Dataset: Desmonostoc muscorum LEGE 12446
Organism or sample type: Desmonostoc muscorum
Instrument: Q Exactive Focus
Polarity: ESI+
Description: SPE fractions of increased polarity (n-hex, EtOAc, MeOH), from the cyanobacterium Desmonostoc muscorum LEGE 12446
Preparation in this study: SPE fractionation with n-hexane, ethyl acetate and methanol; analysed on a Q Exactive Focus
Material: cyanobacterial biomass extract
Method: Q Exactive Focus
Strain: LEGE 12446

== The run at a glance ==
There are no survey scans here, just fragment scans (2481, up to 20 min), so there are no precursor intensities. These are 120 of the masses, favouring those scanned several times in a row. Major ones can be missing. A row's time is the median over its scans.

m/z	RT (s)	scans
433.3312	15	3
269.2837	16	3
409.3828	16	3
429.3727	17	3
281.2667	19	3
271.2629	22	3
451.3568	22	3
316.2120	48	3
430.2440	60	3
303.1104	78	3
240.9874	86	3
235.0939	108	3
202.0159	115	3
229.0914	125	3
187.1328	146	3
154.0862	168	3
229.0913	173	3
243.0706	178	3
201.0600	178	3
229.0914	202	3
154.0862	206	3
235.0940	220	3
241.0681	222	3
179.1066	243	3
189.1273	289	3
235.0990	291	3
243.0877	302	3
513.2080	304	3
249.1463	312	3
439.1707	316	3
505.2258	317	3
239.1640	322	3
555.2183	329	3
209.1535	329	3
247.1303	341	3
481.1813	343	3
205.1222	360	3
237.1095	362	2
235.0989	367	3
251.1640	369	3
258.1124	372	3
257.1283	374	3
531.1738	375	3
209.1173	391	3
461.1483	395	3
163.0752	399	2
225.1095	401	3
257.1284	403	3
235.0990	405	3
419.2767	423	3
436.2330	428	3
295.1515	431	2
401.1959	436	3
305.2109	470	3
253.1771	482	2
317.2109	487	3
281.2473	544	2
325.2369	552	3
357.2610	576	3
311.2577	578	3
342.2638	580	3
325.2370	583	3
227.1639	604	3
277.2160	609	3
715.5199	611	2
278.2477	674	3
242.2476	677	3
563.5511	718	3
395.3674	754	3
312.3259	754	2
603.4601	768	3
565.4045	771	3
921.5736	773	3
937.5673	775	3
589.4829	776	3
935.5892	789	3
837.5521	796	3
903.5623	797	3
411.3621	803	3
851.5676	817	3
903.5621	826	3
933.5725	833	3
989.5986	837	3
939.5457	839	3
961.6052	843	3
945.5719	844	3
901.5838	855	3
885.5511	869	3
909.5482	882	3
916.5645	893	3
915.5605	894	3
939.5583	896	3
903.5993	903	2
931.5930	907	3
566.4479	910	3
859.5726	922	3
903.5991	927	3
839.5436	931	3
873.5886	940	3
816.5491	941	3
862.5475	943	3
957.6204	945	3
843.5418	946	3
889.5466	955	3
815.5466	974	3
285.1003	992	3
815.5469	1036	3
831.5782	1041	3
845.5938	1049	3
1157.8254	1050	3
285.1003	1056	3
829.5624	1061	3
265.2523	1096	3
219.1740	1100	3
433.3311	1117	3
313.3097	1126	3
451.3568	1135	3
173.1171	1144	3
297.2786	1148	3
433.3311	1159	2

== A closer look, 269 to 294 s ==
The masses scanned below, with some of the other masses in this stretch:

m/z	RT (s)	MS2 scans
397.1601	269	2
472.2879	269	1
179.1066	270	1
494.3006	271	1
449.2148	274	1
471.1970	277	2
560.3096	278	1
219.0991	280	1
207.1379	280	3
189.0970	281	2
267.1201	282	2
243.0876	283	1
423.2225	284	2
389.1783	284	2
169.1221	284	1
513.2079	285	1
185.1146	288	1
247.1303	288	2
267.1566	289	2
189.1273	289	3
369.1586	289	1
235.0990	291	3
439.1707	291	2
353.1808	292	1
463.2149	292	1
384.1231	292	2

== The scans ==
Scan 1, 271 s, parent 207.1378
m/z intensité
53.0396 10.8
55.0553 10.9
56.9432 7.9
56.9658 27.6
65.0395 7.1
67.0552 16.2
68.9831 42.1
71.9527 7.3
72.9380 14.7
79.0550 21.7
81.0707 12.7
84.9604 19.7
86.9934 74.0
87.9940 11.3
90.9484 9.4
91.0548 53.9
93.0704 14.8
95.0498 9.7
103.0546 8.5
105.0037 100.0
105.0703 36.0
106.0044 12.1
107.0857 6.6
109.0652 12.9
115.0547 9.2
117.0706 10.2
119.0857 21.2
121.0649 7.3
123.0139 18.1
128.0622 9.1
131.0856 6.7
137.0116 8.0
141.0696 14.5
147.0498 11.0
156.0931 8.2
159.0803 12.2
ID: Tentative composition C13H19O2+. Much of the strong signal is not assigned to this ion.

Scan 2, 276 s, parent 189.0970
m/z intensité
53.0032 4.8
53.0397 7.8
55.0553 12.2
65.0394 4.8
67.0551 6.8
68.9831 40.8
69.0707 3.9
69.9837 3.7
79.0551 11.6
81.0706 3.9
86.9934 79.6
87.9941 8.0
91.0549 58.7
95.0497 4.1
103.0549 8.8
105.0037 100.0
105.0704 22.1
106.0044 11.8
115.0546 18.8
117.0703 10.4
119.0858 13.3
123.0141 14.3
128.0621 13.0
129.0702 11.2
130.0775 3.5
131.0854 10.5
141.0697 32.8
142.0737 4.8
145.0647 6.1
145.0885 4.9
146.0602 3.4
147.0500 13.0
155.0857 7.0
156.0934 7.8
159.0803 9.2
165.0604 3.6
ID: Mass differences fit C3H6 to 147.0500. Small ions: 67.0551 C5H7+.

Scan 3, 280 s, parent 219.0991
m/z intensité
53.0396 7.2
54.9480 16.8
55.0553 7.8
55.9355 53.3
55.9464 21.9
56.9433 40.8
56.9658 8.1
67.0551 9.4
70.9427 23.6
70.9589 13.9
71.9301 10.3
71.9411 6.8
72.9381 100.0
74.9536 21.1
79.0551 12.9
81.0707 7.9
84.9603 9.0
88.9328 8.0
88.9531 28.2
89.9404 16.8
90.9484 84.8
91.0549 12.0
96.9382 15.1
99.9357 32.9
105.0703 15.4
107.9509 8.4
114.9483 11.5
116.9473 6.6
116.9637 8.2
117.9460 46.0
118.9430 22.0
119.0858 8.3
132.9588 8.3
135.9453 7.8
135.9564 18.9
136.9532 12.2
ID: The ion is C11H16NaO3+. This ion alone may not settle the call. Much of the strong signal is not assigned to this ion.

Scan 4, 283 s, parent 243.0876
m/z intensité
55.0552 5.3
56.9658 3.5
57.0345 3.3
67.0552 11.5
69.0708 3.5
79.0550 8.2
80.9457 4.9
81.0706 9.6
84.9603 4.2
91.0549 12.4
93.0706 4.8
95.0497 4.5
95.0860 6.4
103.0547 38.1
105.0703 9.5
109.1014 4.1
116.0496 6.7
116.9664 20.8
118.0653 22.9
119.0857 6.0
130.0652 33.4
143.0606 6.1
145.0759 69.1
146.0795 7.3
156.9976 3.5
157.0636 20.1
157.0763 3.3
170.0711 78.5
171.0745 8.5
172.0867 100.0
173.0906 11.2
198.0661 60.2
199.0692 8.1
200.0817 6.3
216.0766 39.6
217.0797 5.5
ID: Mass differences fit C6H8O6 to 67.0552. Small ions: 118.0653 C8H8N+, 105.0703 C8H9+, 103.0547 C8H7+, 95.0860 C7H11+, 91.0549 C7H7+, 81.0706 C6H9+, 79.0550 C6H7+.

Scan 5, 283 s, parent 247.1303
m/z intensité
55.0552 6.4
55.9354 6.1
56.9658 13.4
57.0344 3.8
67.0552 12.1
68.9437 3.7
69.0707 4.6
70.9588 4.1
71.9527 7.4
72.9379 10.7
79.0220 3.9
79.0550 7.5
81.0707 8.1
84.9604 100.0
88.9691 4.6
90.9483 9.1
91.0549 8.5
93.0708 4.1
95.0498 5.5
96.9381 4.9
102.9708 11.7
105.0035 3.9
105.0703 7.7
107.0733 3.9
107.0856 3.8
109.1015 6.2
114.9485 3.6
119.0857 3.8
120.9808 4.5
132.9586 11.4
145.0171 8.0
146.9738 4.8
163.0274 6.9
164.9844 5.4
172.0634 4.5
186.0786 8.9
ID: Ion C13H20NaO3+, likely [M+Na]+ of C13H20O3; structure open. Much of the strong signal is not assigned to this ion.

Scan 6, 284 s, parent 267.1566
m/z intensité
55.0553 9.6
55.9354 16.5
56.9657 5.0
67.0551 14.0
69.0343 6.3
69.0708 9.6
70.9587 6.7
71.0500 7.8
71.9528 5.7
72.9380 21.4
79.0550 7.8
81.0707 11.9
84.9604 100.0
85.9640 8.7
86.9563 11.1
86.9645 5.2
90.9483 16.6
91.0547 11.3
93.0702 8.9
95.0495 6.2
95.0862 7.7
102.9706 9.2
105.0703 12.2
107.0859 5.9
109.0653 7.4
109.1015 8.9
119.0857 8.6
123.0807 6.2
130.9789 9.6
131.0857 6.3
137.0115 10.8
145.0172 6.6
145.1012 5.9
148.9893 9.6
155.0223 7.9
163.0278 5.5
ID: Small ions: 109.1015 C8H13+, 95.0862 C7H11+, 81.0707 C6H9+, 71.0500 C4H7O+, 69.0708 C5H9+, 69.0343 C4H5O+, 67.0551 C5H7+.

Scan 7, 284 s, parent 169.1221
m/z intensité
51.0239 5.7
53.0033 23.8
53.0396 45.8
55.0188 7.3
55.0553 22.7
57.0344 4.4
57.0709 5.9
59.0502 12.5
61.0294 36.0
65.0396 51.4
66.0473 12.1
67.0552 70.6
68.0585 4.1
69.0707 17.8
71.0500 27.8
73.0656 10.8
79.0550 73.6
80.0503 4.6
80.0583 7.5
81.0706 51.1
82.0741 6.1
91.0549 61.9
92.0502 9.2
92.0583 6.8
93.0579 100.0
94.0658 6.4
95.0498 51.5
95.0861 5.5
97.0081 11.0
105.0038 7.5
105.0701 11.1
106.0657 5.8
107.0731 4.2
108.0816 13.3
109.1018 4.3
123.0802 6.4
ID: The ion is C10H17O2+. (p = 1.00).
Peak assignments: 51.0239: C4H3+ loss of C6H14O2 | 53.0033: C3HO+ loss of C7H16O | 53.0396: C4H5+ loss of C6H12O2 | 55.0188: C3H3O+ loss of C7H14O | 55.0553: C4H7+ loss of C6H10O2 | 57.0344: C3H5O+ loss of C7H12O | 57.0709: C4H9+ loss of C6H8O2 | 59.0502: C3H7O+ loss of C7H10O | 61.0294: C2H5O2+ loss of C8H12 | 65.0396: C5H5+ loss of C5H12O2 | 67.0552: C5H7+ loss of C5H10O2 | 69.0707: C5H9+ loss of C5H8O2 | 71.0500: C4H7O+ loss of C6H10O | 73.0656: C4H9O+ loss of C6H8O | 79.0550: C6H7+ loss of C4H10O2 | 81.0706: C6H9+ loss of C4H8O2 | 91.0549: C7H7+ | 95.0498: C6H7O+ loss of C4H10O | 95.0861: C7H11+ loss of C3H6O2 | 105.0701: C8H9+ | 109.1018: C8H13+ loss of C2H4O2

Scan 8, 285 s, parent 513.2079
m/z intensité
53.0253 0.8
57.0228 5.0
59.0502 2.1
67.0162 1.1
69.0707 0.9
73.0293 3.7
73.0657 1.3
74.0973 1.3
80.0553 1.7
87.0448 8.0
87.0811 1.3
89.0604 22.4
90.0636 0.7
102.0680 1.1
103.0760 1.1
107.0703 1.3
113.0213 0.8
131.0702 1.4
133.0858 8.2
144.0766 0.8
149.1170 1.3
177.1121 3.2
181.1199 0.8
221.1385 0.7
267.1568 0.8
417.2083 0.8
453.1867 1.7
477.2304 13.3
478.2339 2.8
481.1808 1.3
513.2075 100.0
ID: Small ions: 89.0604 C4H9O2+, 87.0811 C5H11O+, 87.0448 C4H7O2+, 74.0973 C4H12N+, 73.0657 C4H9O+, 73.0293 C3H5O2+. Commonly read as 89.0604 (polyethylene glycol unit), though other structures fit.

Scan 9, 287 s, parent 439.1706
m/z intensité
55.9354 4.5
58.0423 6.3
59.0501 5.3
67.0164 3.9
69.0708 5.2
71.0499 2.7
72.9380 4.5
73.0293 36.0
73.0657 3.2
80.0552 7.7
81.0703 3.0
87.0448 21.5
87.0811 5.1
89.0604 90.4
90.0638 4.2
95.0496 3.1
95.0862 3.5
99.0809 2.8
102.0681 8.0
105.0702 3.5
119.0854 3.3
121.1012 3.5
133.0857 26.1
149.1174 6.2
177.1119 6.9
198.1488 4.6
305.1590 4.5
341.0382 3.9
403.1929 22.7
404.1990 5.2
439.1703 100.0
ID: Small ions: 89.0604 C4H9O2+, 87.0811 C5H11O+, 87.0448 C4H7O2+, 73.0293 C3H5O2+, 69.0708 C5H9+. Commonly read as 89.0604 (polyethylene glycol unit), though other structures fit.

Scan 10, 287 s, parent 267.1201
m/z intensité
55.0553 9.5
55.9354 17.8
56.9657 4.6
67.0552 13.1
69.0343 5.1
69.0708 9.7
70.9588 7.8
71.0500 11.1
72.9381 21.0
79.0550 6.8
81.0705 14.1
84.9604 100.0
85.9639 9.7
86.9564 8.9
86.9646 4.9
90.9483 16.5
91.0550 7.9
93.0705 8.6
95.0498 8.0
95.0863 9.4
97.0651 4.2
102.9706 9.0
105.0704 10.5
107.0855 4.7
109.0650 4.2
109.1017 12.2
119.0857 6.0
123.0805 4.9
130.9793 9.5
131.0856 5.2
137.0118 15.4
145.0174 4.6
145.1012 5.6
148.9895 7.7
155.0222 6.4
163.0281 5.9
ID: Small ions: 109.1017 C8H13+, 105.0704 C8H9+, 95.0863 C7H11+, 95.0498 C6H7O+, 93.0705 C7H9+, 91.0550 C7H7+, 81.0705 C6H9+, 79.0550 C6H7+, 71.0500 C4H7O+, 69.0708 C5H9+, 69.0343 C4H5O+.

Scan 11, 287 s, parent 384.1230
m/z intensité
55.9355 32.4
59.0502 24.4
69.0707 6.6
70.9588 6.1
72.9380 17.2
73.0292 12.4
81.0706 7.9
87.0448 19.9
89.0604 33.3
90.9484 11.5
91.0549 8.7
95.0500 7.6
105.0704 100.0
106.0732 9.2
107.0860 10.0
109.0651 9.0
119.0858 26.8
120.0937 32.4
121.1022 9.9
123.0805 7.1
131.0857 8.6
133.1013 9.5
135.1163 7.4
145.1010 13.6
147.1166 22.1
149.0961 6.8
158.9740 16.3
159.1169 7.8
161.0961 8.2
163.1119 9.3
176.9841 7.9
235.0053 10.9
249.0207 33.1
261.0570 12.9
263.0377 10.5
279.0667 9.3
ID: Small ions: 121.1022 C9H13+, 119.0858 C9H11+, 109.0651 C7H9O+, 107.0860 C8H11+, 105.0704 C8H9+, 95.0500 C6H7O+, 91.0549 C7H7+, 89.0604 C4H9O2+, 87.0448 C4H7O2+, 81.0706 C6H9+, 73.0292 C3H5O2+, 69.0707 C5H9+. Commonly read as 89.0604 (polyethylene glycol unit), though other structures fit.

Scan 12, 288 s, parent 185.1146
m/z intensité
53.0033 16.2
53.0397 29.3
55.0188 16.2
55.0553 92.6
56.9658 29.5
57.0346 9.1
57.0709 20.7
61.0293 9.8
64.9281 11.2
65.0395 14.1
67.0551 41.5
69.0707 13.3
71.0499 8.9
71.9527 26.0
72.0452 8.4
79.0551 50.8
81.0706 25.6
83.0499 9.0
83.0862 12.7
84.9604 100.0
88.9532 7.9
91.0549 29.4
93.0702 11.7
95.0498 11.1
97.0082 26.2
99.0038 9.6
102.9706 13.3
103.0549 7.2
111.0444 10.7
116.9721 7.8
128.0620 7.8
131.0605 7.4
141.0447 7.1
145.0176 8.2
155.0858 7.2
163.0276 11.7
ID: Small ions: 111.0444 C6H7O2+, 61.0293 C2H5O2+.

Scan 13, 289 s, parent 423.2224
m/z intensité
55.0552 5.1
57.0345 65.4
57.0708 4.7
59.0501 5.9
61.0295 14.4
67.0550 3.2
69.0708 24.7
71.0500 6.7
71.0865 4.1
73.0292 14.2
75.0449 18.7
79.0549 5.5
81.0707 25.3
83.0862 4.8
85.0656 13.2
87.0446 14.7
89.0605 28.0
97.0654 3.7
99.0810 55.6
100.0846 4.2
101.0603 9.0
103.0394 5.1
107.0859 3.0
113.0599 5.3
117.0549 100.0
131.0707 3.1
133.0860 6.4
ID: Tentative composition C19H35O10+. (p = 0.70).
Peak assignments: 55.0552: C4H7+ | 57.0345: C3H5O+ | 57.0708: C4H9+ | 59.0501: C3H7O+ | 61.0295: C2H5O2+ | 69.0708: C5H9+ | 71.0500: C4H7O+ | 71.0865: C5H11+ | 73.0292: C3H5O2+ | 75.0449: C3H7O2+ | 79.0549: C6H7+ | 81.0707: C6H9+ | 83.0862: C6H11+ | 85.0656: C5H9O+ | 87.0446: C4H7O2+ | 89.0605: C4H9O2+ | 99.0810: C6H11O+ | 101.0603: C5H9O2+ | 103.0394: C4H7O3+ | 113.0599: C6H9O2+ | 117.0549: C5H9O3+ | 133.0860: C6H13O3+

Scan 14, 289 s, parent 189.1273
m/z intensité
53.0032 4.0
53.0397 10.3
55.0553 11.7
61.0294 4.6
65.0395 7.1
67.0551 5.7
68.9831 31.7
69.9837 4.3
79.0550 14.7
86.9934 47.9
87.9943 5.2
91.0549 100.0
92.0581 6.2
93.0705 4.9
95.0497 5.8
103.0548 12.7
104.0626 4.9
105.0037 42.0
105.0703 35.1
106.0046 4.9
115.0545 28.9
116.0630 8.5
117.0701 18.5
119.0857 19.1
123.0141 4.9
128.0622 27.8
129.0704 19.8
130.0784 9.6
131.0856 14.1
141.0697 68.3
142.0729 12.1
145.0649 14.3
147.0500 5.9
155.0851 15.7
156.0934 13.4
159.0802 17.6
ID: Tentative composition C13H17O+. (p = 0.53).
Peak assignments: 53.0032: C3HO+ loss of C10H16 | 53.0397: C4H5+ loss of C9H12O | 55.0553: C4H7+ loss of C9H10O | 65.0395: C5H5+ loss of C8H12O | 67.0551: C5H7+ loss of C8H10O | 79.0550: C6H7+ loss of C7H10O | 91.0549: C7H7+ loss of C6H10O | 93.0705: C7H9+ loss of C6H8O | 95.0497: C6H7O+ loss of C7H10 | 103.0548: C8H7+ loss of C5H10O | 105.0703: C8H9+ loss of C5H8O | 115.0545: C9H7+ loss of C4H10O | 117.0701: C9H9+ loss of C4H8O | 119.0857: C9H11+ loss of C4H6O | 128.0622: C10H8+• | 129.0704: C10H9+ loss of C3H8O | 131.0856: C10H11+ loss of C3H6O | 145.0649: C10H9O+ loss of C3H8 | 156.0934: C12H12+•

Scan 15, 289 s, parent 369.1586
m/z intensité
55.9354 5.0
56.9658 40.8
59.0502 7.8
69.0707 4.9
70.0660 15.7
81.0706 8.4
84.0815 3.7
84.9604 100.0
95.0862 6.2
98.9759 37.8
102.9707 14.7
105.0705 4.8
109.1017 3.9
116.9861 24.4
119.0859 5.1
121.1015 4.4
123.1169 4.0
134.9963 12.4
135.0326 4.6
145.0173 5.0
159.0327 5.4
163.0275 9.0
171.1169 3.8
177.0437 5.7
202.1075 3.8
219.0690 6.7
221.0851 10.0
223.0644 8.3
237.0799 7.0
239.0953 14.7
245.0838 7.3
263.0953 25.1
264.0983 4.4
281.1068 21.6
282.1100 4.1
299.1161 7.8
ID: Small ions: 119.0859 C9H11+, 95.0862 C7H11+, 81.0706 C6H9+, 70.0660 C4H8N+. Commonly read as 70.0660 (proline immonium), though other structures fit.

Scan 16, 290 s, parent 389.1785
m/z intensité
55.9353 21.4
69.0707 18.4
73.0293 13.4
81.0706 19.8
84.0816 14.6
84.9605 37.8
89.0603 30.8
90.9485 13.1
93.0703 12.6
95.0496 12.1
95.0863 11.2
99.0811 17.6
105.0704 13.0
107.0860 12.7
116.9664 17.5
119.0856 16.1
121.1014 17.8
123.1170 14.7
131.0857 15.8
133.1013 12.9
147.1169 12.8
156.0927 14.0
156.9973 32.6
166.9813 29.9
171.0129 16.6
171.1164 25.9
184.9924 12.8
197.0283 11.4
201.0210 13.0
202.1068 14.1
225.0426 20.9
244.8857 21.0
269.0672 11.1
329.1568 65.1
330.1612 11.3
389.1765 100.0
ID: Small ions: 107.0860 C8H11+, 105.0704 C8H9+, 99.0811 C6H11O+, 95.0863 C7H11+, 95.0496 C6H7O+, 93.0703 C7H9+, 89.0603 C4H9O2+, 84.0816 C5H10N+, 81.0706 C6H9+, 73.0293 C3H5O2+, 69.0707 C5H9+. Commonly read as 89.0603 (polyethylene glycol unit), 84.0816 (lysine or pipecolate immonium), though other structures fit.

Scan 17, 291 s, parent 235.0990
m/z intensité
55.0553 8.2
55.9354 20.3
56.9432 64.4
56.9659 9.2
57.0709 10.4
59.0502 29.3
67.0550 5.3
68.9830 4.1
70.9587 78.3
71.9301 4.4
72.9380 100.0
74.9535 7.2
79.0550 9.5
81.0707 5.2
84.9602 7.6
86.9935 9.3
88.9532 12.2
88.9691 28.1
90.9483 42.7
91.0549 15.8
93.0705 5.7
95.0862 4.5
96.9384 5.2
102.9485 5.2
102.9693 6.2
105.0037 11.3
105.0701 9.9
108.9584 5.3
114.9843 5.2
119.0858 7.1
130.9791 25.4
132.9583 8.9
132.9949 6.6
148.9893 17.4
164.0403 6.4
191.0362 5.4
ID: Probably not a sample metabolite as such: iron adduct ion, FeC9H23O3+. (p = 0.78)

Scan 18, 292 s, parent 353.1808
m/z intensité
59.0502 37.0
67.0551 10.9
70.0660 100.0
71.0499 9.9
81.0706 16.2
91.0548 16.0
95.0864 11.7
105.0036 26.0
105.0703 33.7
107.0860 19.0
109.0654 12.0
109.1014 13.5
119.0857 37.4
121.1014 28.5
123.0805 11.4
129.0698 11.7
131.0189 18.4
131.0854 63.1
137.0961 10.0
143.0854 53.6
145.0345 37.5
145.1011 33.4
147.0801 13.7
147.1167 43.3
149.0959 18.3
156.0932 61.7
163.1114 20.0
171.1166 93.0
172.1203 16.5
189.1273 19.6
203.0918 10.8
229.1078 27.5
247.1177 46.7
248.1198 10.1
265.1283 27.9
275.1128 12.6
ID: Small ions: 121.1014 C9H13+, 109.1014 C8H13+, 109.0654 C7H9O+, 107.0860 C8H11+, 105.0703 C8H9+, 95.0864 C7H11+, 91.0548 C7H7+, 81.0706 C6H9+, 71.0499 C4H7O+, 70.0660 C4H8N+, 67.0551 C5H7+. Commonly read as 91.0548 (benzyl or tropylium), 70.0660 (proline immonium), though other structures fit.

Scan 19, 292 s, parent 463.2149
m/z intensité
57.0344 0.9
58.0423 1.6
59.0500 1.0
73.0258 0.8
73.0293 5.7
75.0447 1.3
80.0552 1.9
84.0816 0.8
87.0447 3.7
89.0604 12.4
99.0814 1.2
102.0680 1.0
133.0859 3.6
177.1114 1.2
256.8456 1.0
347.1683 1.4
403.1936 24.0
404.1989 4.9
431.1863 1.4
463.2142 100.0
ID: Small ions: 99.0814 C6H11O+, 89.0604 C4H9O2+, 87.0447 C4H7O2+, 75.0447 C3H7O2+, 73.0293 C3H5O2+. Commonly read as 89.0604 (polyethylene glycol unit), though other structures fit.

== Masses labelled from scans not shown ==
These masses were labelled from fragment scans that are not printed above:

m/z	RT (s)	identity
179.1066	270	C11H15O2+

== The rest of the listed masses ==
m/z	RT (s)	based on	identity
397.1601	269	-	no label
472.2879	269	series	likely an ethoxylated polymer, one of a series 44.026 Da apart in neutral mass
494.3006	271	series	likely an ethoxylated polymer, one of a series 44.026 Da apart in neutral mass
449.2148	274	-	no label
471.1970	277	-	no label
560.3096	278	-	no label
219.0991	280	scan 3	probably C11H16NaO3+ (the spectrum may be mixed)
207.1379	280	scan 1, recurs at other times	tentatively C13H19O2+ (the spectrum may be mixed) (perhaps background, or a peak's tail)
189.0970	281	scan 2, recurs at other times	no label (perhaps background, or a peak's tail)
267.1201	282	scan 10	no label
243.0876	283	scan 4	no label
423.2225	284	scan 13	tentatively C19H35O10+
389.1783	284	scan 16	no label
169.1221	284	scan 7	C10H17O2+
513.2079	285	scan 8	no label
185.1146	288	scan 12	no label
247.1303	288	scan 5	probably C13H20O3 [M+Na]+ (the spectrum may be mixed)
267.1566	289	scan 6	no label
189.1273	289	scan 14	tentatively C13H17O+
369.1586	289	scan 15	no label
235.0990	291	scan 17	probably an iron adduct ion
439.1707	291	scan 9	no label
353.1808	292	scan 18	no label
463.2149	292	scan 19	no label
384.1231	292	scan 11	no label